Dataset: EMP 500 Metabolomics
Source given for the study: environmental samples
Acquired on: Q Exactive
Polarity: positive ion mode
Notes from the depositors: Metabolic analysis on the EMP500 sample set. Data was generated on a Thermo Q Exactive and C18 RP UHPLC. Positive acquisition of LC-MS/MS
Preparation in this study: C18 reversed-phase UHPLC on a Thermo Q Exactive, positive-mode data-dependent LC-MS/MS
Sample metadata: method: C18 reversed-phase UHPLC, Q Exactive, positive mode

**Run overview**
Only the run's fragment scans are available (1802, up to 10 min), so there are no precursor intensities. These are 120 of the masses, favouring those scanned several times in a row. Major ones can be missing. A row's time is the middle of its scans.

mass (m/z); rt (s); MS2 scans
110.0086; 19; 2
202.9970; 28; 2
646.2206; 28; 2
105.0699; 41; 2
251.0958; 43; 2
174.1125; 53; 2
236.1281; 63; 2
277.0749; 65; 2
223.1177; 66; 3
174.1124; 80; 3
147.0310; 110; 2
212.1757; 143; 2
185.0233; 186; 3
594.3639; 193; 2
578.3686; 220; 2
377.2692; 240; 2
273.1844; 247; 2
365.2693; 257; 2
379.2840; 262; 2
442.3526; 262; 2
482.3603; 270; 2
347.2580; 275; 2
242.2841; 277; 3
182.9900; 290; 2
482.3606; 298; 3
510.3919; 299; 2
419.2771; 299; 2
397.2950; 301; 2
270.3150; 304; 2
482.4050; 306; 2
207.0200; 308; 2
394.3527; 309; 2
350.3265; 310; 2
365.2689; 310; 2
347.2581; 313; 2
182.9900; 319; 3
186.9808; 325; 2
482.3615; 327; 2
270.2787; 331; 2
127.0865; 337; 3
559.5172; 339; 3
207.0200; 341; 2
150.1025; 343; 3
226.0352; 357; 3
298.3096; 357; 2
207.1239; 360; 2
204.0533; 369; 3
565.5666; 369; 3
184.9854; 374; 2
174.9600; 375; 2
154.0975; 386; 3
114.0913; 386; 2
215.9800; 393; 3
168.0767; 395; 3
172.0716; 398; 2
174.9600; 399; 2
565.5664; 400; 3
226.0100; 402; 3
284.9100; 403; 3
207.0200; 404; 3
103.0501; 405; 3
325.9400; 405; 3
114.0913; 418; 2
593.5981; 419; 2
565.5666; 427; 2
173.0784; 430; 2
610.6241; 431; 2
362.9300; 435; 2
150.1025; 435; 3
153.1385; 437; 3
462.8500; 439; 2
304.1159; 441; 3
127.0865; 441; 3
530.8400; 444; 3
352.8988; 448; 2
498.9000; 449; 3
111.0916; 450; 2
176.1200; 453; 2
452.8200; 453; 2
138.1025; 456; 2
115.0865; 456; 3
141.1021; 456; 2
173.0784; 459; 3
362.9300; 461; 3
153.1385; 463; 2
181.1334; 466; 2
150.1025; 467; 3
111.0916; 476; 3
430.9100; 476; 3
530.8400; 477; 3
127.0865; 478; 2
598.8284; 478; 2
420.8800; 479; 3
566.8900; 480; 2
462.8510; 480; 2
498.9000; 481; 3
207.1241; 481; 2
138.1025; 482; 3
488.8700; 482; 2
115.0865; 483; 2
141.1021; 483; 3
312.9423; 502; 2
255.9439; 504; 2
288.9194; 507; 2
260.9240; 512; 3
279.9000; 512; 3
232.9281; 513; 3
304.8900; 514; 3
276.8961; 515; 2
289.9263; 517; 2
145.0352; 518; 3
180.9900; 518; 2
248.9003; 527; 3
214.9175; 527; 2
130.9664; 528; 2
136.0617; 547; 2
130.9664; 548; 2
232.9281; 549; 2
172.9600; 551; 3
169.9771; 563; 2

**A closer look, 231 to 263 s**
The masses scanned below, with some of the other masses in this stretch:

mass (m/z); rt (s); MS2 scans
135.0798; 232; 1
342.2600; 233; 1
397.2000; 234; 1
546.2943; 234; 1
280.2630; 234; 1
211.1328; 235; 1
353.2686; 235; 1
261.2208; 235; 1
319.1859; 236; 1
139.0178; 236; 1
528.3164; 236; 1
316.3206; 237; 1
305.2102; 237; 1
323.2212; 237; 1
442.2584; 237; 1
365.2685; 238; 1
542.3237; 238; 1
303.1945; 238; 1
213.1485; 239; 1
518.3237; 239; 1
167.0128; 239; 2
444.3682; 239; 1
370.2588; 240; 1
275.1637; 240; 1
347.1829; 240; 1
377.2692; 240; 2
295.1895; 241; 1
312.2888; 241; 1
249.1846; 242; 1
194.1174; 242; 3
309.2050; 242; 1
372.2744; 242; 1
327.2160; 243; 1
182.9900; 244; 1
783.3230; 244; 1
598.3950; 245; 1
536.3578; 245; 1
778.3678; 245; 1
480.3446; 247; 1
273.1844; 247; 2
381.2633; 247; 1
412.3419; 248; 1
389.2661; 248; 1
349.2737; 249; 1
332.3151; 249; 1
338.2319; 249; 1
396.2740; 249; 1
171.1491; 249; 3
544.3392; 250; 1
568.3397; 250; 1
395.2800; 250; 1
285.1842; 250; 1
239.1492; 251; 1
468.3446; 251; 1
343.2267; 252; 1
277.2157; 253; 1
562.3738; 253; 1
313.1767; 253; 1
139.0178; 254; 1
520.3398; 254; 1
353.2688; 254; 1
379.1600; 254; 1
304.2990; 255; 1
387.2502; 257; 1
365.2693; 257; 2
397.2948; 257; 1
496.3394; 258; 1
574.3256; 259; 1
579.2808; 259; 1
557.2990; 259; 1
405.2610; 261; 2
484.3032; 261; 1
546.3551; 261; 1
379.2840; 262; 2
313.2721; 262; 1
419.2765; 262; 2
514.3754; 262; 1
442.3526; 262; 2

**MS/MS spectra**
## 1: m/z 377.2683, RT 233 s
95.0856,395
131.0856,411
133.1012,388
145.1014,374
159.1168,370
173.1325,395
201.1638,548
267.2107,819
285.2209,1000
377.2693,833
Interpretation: The ion is C23H37O4+. (p = 1.00).
Peaks:
  95.0856 C7H11+
  131.0856 C10H11+
  133.1012 C10H13+
  145.1014 C11H13+
  159.1168 C12H15+
  173.1325 C13H17+
  201.1638 C15H21+ (loss of C8H16O4)
  267.2107 C20H27+
  285.2209 C20H29O+ (loss of C3H8O3)
  377.2693 C23H37O4+ (precursor)

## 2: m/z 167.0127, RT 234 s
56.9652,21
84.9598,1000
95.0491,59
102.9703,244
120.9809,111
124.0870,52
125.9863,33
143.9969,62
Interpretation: Probably not a sample metabolite as such: calcium adduct ion, CaC5H7N2O2+. (p = 0.89)

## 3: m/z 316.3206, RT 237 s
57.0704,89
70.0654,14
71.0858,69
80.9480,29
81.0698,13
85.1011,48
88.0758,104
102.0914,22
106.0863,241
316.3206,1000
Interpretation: The ion is C19H42NO2+. (p = 1.00).
Peaks:
  57.0704 C4H9+
  71.0858 C5H11+
  81.0698 C6H9+
  85.1011 C6H13+
  316.3206 C19H42NO2+ (precursor)

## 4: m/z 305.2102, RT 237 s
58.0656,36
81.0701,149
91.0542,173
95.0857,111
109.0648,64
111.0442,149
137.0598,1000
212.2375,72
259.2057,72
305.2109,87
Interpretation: The ion is C19H29O3+. (p = 0.99).
Peaks:
  81.0701 C6H9+
  91.0542 C7H7+
  95.0857 C7H11+
  109.0648 C7H9O+ (loss of C12H20O2)
  111.0442 C6H7O2+ (loss of C13H22O)
  137.0598 C8H9O2+ (loss of C11H20O)
  259.2057 C18H27O+ (loss of CH2O2)
  305.2109 C19H29O3+ (precursor)

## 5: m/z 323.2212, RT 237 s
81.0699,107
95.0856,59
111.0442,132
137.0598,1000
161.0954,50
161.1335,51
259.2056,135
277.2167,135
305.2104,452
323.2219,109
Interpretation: The ion is C19H31O4+. (p = 0.99).
Peaks:
  81.0699 C6H9+
  95.0856 C7H11+
  111.0442 C6H7O2+
  137.0598 C8H9O2+ (loss of C11H22O2)
  161.0954 C11H13O+ (loss of C8H18O3)
  259.2056 C18H27O+ (loss of CH2O2 + H2O)
  277.2167 C18H29O2+ (loss of CH2O2)
  305.2104 C19H29O3+ (loss of H2O)
  323.2219 C19H31O4+ (precursor)

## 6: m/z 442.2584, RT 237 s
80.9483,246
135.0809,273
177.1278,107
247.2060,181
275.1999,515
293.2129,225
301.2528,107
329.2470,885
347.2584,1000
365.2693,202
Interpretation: Best ion formula, uncertain: C26H36NO5+. (p = 0.59).
Peaks:
  135.0809 C9H11O+
  177.1278 C12H17O+
  247.2060 C17H27O+ (loss of C9H9NO4)
  275.1999 C18H27O2+ (loss of C8H9NO3)
  293.2129 C18H29O3+ (loss of C8H7NO2)
  301.2528 C21H33O+ (loss of C5H3NO4)
  329.2470 C22H33O2+ (loss of C4H3NO3)

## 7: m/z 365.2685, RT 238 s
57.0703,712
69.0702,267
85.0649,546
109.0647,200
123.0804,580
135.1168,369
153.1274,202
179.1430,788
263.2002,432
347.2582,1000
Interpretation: The ion is C22H37O4+. (p = 0.99).
Peaks:
  57.0703 C4H9+
  69.0702 C5H9+
  85.0649 C5H9O+
  109.0647 C7H9O+
  123.0804 C8H11O+
  135.1168 C10H15+
  153.1274 C10H17O+
  179.1430 C12H19O+ (loss of C10H18O3)
  263.2002 C17H27O2+ (loss of C5H10O2)
  347.2582 C22H35O3+ (loss of H2O)

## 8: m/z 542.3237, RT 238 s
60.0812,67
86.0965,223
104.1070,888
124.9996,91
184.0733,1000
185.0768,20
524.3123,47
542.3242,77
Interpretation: [M+H]+ of LPC 20:5, C28H48NO7P (rule-based lipid annotation).
Peaks:
  60.0812 C3H10N+
  86.0965 C5H12N+
  104.1070 C5H14NO+
  124.9996 C2H6O4P+
  184.0733 C5H15NO4P+
  524.3123 C28H47NO6P+ (loss of H2O)
  542.3242 C28H49NO7P+ (precursor)

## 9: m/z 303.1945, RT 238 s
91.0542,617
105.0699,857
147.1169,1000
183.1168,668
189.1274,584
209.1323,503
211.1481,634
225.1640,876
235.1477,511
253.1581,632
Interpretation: The ion is C19H27O3+. (p = 0.92).
Peaks:
  91.0542 C7H7+
  105.0699 C8H9+ (loss of C11H18O3)
  147.1169 C11H15+ (loss of C8H12O3)
  183.1168 C14H15+ (loss of C5H12O3)
  189.1274 C13H17O+ (loss of C6H10O2)
  209.1323 C16H17+
  211.1481 C16H19+ (loss of C3H8O3)
  225.1640 C17H21+ (loss of C2H6O3)
  235.1477 C18H19+
  253.1581 C18H21O+

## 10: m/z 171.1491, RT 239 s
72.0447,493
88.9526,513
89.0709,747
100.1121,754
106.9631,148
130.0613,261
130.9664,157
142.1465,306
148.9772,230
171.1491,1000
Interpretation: Likely formula C9H18N2O ([M+H]+, ion C9H19N2O+). (p = 0.90).
Peaks:
  72.0447 C3H6NO+ (loss of C6H13N)
  89.0709 C3H9N2O+ (loss of C6H10)
  100.1121 C6H14N+ (loss of C3H5NO)
  171.1491 C9H19N2O+ (precursor)
Ranked candidates for C9H18N2O [M+H]+:
  0.33 3-Cyclohexyl-1,1-dimethylurea, CN(C)C(=O)NC1CCCCC1
  0.04 1-Cyclohexyl-3-ethylurea, CCNC(=O)NC1CCCCC1
  0.63 something else

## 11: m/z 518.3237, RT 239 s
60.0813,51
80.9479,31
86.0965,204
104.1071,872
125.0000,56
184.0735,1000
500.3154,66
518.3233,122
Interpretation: Fragments are those of a lysophosphatidylcholine. Mass fits LPC 18:3, C26H48NO7P, as [M+H]+.
Peaks:
  60.0813 C3H10N+
  86.0965 C5H12N+
  104.1071 C5H14NO+
  125.0000 C2H6O4P+
  184.0735 C5H15NO4P+
  500.3154 C26H47NO6P+ (loss of H2O)
  518.3233 C26H49NO7P+ (precursor)

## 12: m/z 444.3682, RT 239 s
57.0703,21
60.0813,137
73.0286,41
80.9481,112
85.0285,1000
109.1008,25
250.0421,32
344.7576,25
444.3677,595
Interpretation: [M+H]+ of CAR 18:0;O, C25H49NO5 (rule-based lipid annotation).
Peaks:
  60.0813 C3H10N+
  73.0286 C3H5O2+
  85.0285 C4H5O2+
  444.3677 C25H50NO5+ (precursor)

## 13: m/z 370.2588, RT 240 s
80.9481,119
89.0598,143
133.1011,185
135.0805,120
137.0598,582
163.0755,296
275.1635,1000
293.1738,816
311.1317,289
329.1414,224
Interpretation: Likely formula C20H32O5 ([M+NH4]+, ion C20H36NO5+). (p = 0.90).
Peaks:
  133.1011 C10H13+
  135.0805 C9H11O+
  137.0598 C8H9O2+
  163.0755 C10H11O2+
  275.1635 C17H23O3+
  293.1738 C17H25O4+

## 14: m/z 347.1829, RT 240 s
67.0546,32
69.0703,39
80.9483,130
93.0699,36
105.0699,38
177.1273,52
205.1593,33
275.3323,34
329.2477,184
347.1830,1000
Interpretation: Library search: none. Formula: undetermined. Small ions: 105.0699 C8H9+, 93.0699 C7H9+, 69.0703 C5H9+, 67.0546 C5H7+.

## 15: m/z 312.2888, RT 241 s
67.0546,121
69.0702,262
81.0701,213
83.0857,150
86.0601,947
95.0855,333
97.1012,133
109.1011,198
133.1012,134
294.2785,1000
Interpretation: Tentatively the lipid SPB 19:2;O2 (C19H37NO2, [M+H]+). (p = 0.88).
Peaks:
  67.0546 C5H7+
  69.0702 C5H9+
  81.0701 C6H9+
  83.0857 C6H11+
  86.0601 C4H8NO+
  95.0855 C7H11+
  97.1012 C7H13+
  109.1011 C8H13+
  133.1012 C10H13+
  294.2785 C19H36NO+ (loss of H2O)

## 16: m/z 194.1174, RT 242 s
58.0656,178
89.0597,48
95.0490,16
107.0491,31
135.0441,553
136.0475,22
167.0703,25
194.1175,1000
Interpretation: Likely formula C11H16NO2 ([M]+, ion C11H16NO2+). (p = 0.87).
Peaks:
  58.0656 C3H8N+ (loss of C8H8O2)
  107.0491 C7H7O+ (loss of C4H9NO)
  135.0441 C8H7O2+ (loss of C3H9N)
  194.1175 C11H16NO2+ (precursor)
Ranked candidates for C11H16NO2 [M]+:
  0.57 (4-carboxyphenyl)methyl-trimethylazanium, C[N+](C)(C)Cc1ccc(C(=O)O)cc1
  0.06 (3-carboxyphenyl)methyl-trimethylazanium, C[N+](C)(C)Cc1cccc(C(=O)O)c1
  0.37 something else

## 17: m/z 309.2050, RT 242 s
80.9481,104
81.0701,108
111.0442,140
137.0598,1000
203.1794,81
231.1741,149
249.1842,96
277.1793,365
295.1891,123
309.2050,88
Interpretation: Likely formula C18H28O4 ([M+H]+, ion C18H29O4+). (p = 0.79).
Peaks:
  81.0701 C6H9+
  111.0442 C6H7O2+ (loss of C12H22O2)
  137.0598 C8H9O2+ (loss of C10H20O2)
  203.1794 C15H23+ (loss of C3H6O4)
  231.1741 C16H23O+ (loss of C2H6O3)
  249.1842 C16H25O2+ (loss of C2H4O2)
  277.1793 C17H25O3+ (loss of CH4O)
  295.1891 C17H27O4+ (loss of CH2)
  309.2050 C18H29O4+ (precursor)

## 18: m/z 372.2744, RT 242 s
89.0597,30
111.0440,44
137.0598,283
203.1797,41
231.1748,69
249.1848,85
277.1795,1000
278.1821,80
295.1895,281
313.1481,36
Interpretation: Best ion formula, uncertain: C20H38NO5+. (p = 0.62).
Peaks:
  111.0440 C6H7O2+
  137.0598 C8H9O2+
  203.1797 C15H23+
  277.1795 C17H25O3+
  295.1895 C17H27O4+

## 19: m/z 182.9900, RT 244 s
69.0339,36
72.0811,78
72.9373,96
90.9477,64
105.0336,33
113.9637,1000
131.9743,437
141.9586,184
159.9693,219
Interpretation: Likely inorganic or metal-containing ion. (p = 0.80)

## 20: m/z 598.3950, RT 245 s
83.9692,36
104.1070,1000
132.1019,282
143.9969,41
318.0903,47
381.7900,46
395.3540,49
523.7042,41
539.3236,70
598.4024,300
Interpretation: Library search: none. Formula candidates: C32H56NO9+, score 0.60. Assuming C32H56NO9+: assigned ions: 539.3236 C29H47O9+, 395.3540 C25H47O3+.

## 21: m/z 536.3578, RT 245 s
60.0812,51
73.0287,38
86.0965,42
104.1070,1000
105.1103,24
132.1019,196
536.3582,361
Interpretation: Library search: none. Formula candidates: C30H50NO7+, score 0.82. Top candidate: [M+H]+ of C30H49NO7. Assuming C30H50NO7+: assigned ions: 132.1019 C6H14NO2+, 104.1070 C5H14NO+, 86.0965 C5H12N+, 60.0812 C3H10N+.

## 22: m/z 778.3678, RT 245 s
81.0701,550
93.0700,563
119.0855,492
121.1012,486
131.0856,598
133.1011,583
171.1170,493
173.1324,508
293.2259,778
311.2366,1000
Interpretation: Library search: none. Formula: undetermined. Small ions: 173.1324 C13H17+, 171.1170 C13H15+, 133.1011 C10H13+, 131.0856 C10H11+, 121.1012 C9H13+, 119.0855 C9H11+, 93.0700 C7H9+, 81.0701 C6H9+.

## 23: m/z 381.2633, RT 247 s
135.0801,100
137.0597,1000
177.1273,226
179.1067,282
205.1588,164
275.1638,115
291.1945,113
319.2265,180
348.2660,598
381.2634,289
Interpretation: The ion is C22H37O5+. A better scan would help confirm this. (p = 0.91).
Peaks:
  135.0801 C9H11O+
  137.0597 C8H9O2+
  177.1273 C12H17O+
  179.1067 C11H15O2+
  205.1588 C14H21O+ (loss of C8H16O4)
  291.1945 C18H27O3+ (loss of C4H10O2)
  319.2265 C20H31O3+ (loss of C2H6O2)
  381.2634 C22H37O5+ (precursor)

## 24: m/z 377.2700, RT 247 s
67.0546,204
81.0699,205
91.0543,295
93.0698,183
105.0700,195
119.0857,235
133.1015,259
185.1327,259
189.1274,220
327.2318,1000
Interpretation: Level 3: related to the [M+H]+ ion of 3-HYDROXY-4-(SUCCIN-2-YL)-CARYOLANE delta-LACTONE, CC12CCC3C(CC3(C)C)C3(C1)OC(=O)CC(C(=O)O)C3CC2, with +C4H8 (+56.0626 Da). So [M+H]+ of C23H36O4. The formula is firmer than the structure.
Peaks:
  67.0546 C5H7+
  81.0699 C6H9+
  91.0543 C7H7+
  93.0698 C7H9+
  105.0700 C8H9+
  119.0857 C9H11+
  133.1015 C10H13+
  185.1327 C14H17+ (loss of C9H20O4)
  189.1274 C13H17O+ (loss of C10H20O3)

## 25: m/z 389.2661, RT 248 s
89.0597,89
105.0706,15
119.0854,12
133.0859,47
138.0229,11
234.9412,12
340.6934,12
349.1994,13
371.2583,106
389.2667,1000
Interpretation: Likely formula C24H36O4 ([M+H]+, ion C24H37O4+). A better scan would help confirm this. (p = 0.71).
Peaks:
  105.0706 C8H9+
  119.0854 C9H11+
  371.2583 C24H35O3+ (loss of H2O)
  389.2667 C24H37O4+ (precursor)
Ranked candidates for C24H36O4 [M+H]+:
  0.24 3,12-Diketocholanic acid, CC(CCC(=O)O)C1CCC2C3CCC4CC(=O)CCC4(C)C3CC(=O)C12C
  0.04 CC(CCC(=O)O)C1CCC2C3CCC4CCCC(=O)C4(C)C3CC(=O)C12C
  0.03 3beta-Hydroxy-19-oxochol-5-en-24-oic Acid, CC(CCC(=O)O)C1CCC2C3CC=C4CC(O)CCC4(C=O)C3CCC12C
  0.69 something else

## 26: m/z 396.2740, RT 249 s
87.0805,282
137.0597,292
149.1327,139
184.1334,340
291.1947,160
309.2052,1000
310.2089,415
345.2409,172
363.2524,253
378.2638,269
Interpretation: Likely formula C22H37NO5 ([M+H]+, ion C22H38NO5+). (p = 0.84).
Peaks:
  87.0805 C5H11O+
  137.0597 C8H9O2+
  149.1327 C11H17+
  184.1334 C10H18NO2+
  291.1947 C18H27O3+ (loss of C4H11NO2)
  309.2052 C18H29O4+ (loss of C4H9NO)
  378.2638 C22H36NO4+ (loss of H2O)

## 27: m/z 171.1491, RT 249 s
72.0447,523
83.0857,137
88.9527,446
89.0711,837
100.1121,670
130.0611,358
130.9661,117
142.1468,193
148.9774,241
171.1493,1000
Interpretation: Likely formula C9H18N2O ([M+H]+, ion C9H19N2O+). (p = 0.90).
Peaks:
  72.0447 C3H6NO+ (loss of C6H13N)
  83.0857 C6H11+ (loss of C3H8N2O)
  89.0711 C3H9N2O+ (loss of C6H10)
  100.1121 C6H14N+ (loss of C3H5NO)
  171.1493 C9H19N2O+ (precursor)
Ranked candidates for C9H18N2O [M+H]+:
  0.32 3-Cyclohexyl-1,1-dimethylurea, CN(C)C(=O)NC1CCCCC1
  0.04 1-Cyclohexyl-3-ethylurea, CCNC(=O)NC1CCCCC1
  0.64 something else

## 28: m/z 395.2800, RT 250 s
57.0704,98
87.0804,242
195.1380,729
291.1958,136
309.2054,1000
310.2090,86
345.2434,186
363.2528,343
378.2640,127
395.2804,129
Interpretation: Best ion formula, uncertain: C23H39O5+. A better scan would help confirm this. (p = 0.88).
Peaks:
  57.0704 C4H9+
  87.0804 C5H11O+
  195.1380 C12H19O2+
  291.1958 C18H27O3+ (loss of C5H12O2)
  309.2054 C18H29O4+ (loss of C5H10O)
  345.2434 C22H33O3+
  363.2528 C22H35O4+ (loss of CH4O)
  395.2804 C23H39O5+ (precursor)

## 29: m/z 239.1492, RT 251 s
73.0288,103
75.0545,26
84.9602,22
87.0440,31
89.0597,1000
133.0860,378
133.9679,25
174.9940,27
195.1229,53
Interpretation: [M+H]+ of C10H22O6, probably pentaethylene glycol, OCCOCCOCCOCCOCCO. (p = 0.86). Class: Organooxygen compounds.
Peaks:
  73.0288 C3H5O2+
  89.0597 C4H9O2+ from *CCOCCO
  133.0860 C6H13O3+ from *CCOCCOCCO
  195.1229 C8H19O5+ (loss of C2H4O)
Ranked candidates for C10H22O6 [M+H]+:
  0.86 pentaethylene glycol, OCCOCCOCCOCCOCCO
  0.14 something else

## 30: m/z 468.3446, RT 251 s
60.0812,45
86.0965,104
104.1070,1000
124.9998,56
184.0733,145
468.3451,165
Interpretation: Probably LPC O-15:0, C23H50NO6P, as [M+H]+. (p = 0.83).
Peaks:
  60.0812 C3H10N+
  86.0965 C5H12N+
  104.1070 C5H14NO+
  124.9998 C2H6O4P+
  184.0733 C5H15NO4P+
  468.3451 C23H51NO6P+ (precursor)

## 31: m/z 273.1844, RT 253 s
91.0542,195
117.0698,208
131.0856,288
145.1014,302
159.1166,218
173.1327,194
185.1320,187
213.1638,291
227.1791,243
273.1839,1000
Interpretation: The ion is C18H25O2+. (p = 1.00).
Peaks:
  91.0542 C7H7+ (loss of C11H18O2)
  117.0698 C9H9+ (loss of C9H16O2)
  131.0856 C10H11+ (loss of C8H14O2)
  145.1014 C11H13+ (loss of C7H12O2)
  159.1166 C12H15+ (loss of C6H10O2)
  173.1327 C13H17+ (loss of C5H8O2)
  185.1320 C14H17+ (loss of C4H8O2)
  213.1638 C16H21+ (loss of C2H4O2)
  227.1791 C17H23+ (loss of CH2O2)
  273.1839 C18H25O2+ (precursor)

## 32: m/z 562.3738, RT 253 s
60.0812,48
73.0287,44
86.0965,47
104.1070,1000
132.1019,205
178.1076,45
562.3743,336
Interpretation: [M+H]+ of C32H51NO7; a weak lead is LDGCC 22:6, CCC=CCC=CCC=CCC=CCC=CCC=CCCC(=O)OCC(O)COC(OCC[N+](C)(C)C)C(=O)[O-] or something close to it. (p = 0.66).
Peaks:
  60.0812 C3H10N+
  73.0287 C3H5O2+
  86.0965 C5H12N+
  104.1070 C5H14NO+
  132.1019 C6H14NO2+
  178.1076 C7H16NO4+
  562.3743 C32H52NO7+ (precursor)

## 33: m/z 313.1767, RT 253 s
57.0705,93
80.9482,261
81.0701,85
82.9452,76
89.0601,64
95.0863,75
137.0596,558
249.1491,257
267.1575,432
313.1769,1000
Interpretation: The ion is C18H26NaO3+. Another ion of the same compound would help confirm this. (p = 0.93).
Peaks:
  57.0705 C4H9+
  81.0701 C6H9+
  95.0863 C7H11+
  137.0596 C8H9O2+ (loss of C10H17NaO)
  249.1491 C15H21O3+ (loss of C3H5Na)
  313.1769 C18H26NaO3+ (precursor)

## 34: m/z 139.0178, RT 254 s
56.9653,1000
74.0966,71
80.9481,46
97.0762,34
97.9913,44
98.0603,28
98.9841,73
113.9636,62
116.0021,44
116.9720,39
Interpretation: Likely inorganic or metal-containing ion. (p = 0.80)

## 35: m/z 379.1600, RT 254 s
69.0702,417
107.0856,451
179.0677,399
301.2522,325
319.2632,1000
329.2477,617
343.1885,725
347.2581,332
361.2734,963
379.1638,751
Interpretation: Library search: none. Formula: undetermined. Small ions: 107.0856 C8H11+, 69.0702 C5H9+.

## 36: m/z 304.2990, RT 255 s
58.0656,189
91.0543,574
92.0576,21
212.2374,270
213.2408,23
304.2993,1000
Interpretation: [M]+ of C21H38N; probably Benzododecinium, CCCCCCCCCCCC[N+](C)(C)Cc1ccccc1 or a near isomer. (p = 0.70). Class: Benzene and substituted derivatives.
Peaks:
  58.0656 C3H8N+
  91.0543 C7H7+
  212.2374 C14H30N+ (loss of C7H8)
  304.2993 C21H38N+ (precursor)

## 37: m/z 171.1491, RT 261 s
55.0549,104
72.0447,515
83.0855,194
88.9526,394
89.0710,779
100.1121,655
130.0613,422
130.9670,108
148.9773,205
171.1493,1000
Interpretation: Likely formula C9H18N2O ([M+H]+, ion C9H19N2O+). (p = 0.90).
Peaks:
  55.0549 C4H7+ (loss of C5H12N2O)
  72.0447 C3H6NO+ (loss of C6H13N)
  83.0855 C6H11+ (loss of C3H8N2O)
  89.0710 C3H9N2O+ (loss of C6H10)
  100.1121 C6H14N+ (loss of C3H5NO)
  171.1493 C9H19N2O+ (precursor)

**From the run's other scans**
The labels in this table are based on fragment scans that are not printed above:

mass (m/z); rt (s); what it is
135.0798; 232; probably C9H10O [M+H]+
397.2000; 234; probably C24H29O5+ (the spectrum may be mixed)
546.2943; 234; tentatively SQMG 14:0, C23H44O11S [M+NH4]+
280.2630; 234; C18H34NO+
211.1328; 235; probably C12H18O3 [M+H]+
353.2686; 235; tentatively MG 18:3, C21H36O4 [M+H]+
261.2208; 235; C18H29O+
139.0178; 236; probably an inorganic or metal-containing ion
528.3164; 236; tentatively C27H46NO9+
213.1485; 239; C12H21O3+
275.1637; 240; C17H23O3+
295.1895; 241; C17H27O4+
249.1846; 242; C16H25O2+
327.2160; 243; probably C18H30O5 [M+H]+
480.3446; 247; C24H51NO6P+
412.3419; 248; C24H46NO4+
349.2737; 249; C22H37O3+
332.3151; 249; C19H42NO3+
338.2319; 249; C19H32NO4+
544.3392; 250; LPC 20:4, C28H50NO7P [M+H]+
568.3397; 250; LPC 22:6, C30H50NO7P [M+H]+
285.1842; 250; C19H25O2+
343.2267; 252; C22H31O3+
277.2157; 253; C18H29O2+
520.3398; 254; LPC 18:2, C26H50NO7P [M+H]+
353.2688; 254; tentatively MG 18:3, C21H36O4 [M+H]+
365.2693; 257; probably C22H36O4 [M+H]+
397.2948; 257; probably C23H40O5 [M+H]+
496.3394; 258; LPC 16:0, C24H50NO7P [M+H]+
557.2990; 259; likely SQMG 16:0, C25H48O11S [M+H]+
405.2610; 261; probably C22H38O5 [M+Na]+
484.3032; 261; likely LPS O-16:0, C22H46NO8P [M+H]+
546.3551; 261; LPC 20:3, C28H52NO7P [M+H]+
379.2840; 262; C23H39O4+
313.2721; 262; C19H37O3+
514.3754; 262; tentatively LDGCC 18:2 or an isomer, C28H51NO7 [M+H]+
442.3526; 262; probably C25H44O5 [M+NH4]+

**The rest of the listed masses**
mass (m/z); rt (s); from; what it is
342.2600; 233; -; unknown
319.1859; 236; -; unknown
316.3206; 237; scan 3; C19H42NO2+
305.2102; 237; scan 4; C19H29O3+
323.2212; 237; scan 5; C19H31O4+
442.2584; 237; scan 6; tentatively C26H36NO5+
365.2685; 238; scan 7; C22H37O4+
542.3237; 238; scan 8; LPC 20:5, C28H48NO7P [M+H]+
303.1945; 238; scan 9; C19H27O3+
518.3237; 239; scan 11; LPC 18:3, C26H48NO7P [M+H]+
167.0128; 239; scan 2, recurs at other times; probably a calcium adduct ion (perhaps background, or a peak's tail)
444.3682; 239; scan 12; CAR 18:0;O, C25H49NO5 [M+H]+
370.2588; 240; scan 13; probably C20H32O5 [M+NH4]+
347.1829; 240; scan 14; unknown
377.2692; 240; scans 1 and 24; probably C23H36O4 [M+H]+
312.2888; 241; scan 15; tentatively SPB 19:2;O2, C19H37NO2 [M+H]+
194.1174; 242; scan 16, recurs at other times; probably C11H16NO2 [M]+ (perhaps background, or a peak's tail)
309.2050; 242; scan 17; probably C18H28O4 [M+H]+
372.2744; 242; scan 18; tentatively C20H38NO5+
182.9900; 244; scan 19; probably an inorganic or metal-containing ion
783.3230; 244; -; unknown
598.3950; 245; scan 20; unknown
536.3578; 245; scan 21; unknown
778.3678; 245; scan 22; unknown
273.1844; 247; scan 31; C18H25O2+
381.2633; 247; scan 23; probably C22H37O5+
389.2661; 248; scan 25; probably C24H36O4 [M+H]+
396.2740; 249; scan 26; probably C22H37NO5 [M+H]+
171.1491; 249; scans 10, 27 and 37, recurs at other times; probably C9H18N2O [M+H]+ (perhaps background, or a peak's tail)
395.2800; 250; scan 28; tentatively C23H39O5+
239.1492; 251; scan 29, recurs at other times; likely pentaethylene glycol, C10H22O6 [M+H]+, usually a lab contaminant (perhaps background, or a peak's tail)
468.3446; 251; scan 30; likely LPC O-15:0, C23H50NO6P [M+H]+
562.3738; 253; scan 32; tentatively LDGCC 22:6 or an isomer, C32H51NO7 [M+H]+
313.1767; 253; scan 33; probably C18H26NaO3+
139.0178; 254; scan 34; probably an inorganic or metal-containing ion
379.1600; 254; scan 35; unknown
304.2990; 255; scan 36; likely Benzododecinium or an isomer, C21H38N [M]+, usually a lab contaminant
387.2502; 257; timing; probably [M+Na]+ of the molecule that gives 365.2693 (C22H36O4)
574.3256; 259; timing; probably [M+NH4]+ of the molecule that gives 557.2990 (likely SQMG 16:0)
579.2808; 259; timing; probably [M+Na]+ of the molecule that gives 557.2990 (likely SQMG 16:0)
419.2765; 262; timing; probably [M+Na]+ of the molecule that gives 397.2948 (C23H40O5)

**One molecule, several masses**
- At 257 s, 2 masses probably come from one molecule, C22H36O4: 365.2693 [M+H]+ and 387.2502 [M+Na]+.
- At 257 s, 2 masses probably come from one molecule, C23H40O5: 397.2948 [M+H]+ and 419.2765 [M+Na]+.
- At 259 s, 3 masses probably come from one molecule, likely SQMG 16:0 (C25H48O11S): 557.2990 [M+H]+, 579.2808 [M+Na]+ and 574.3256 [M+NH4]+.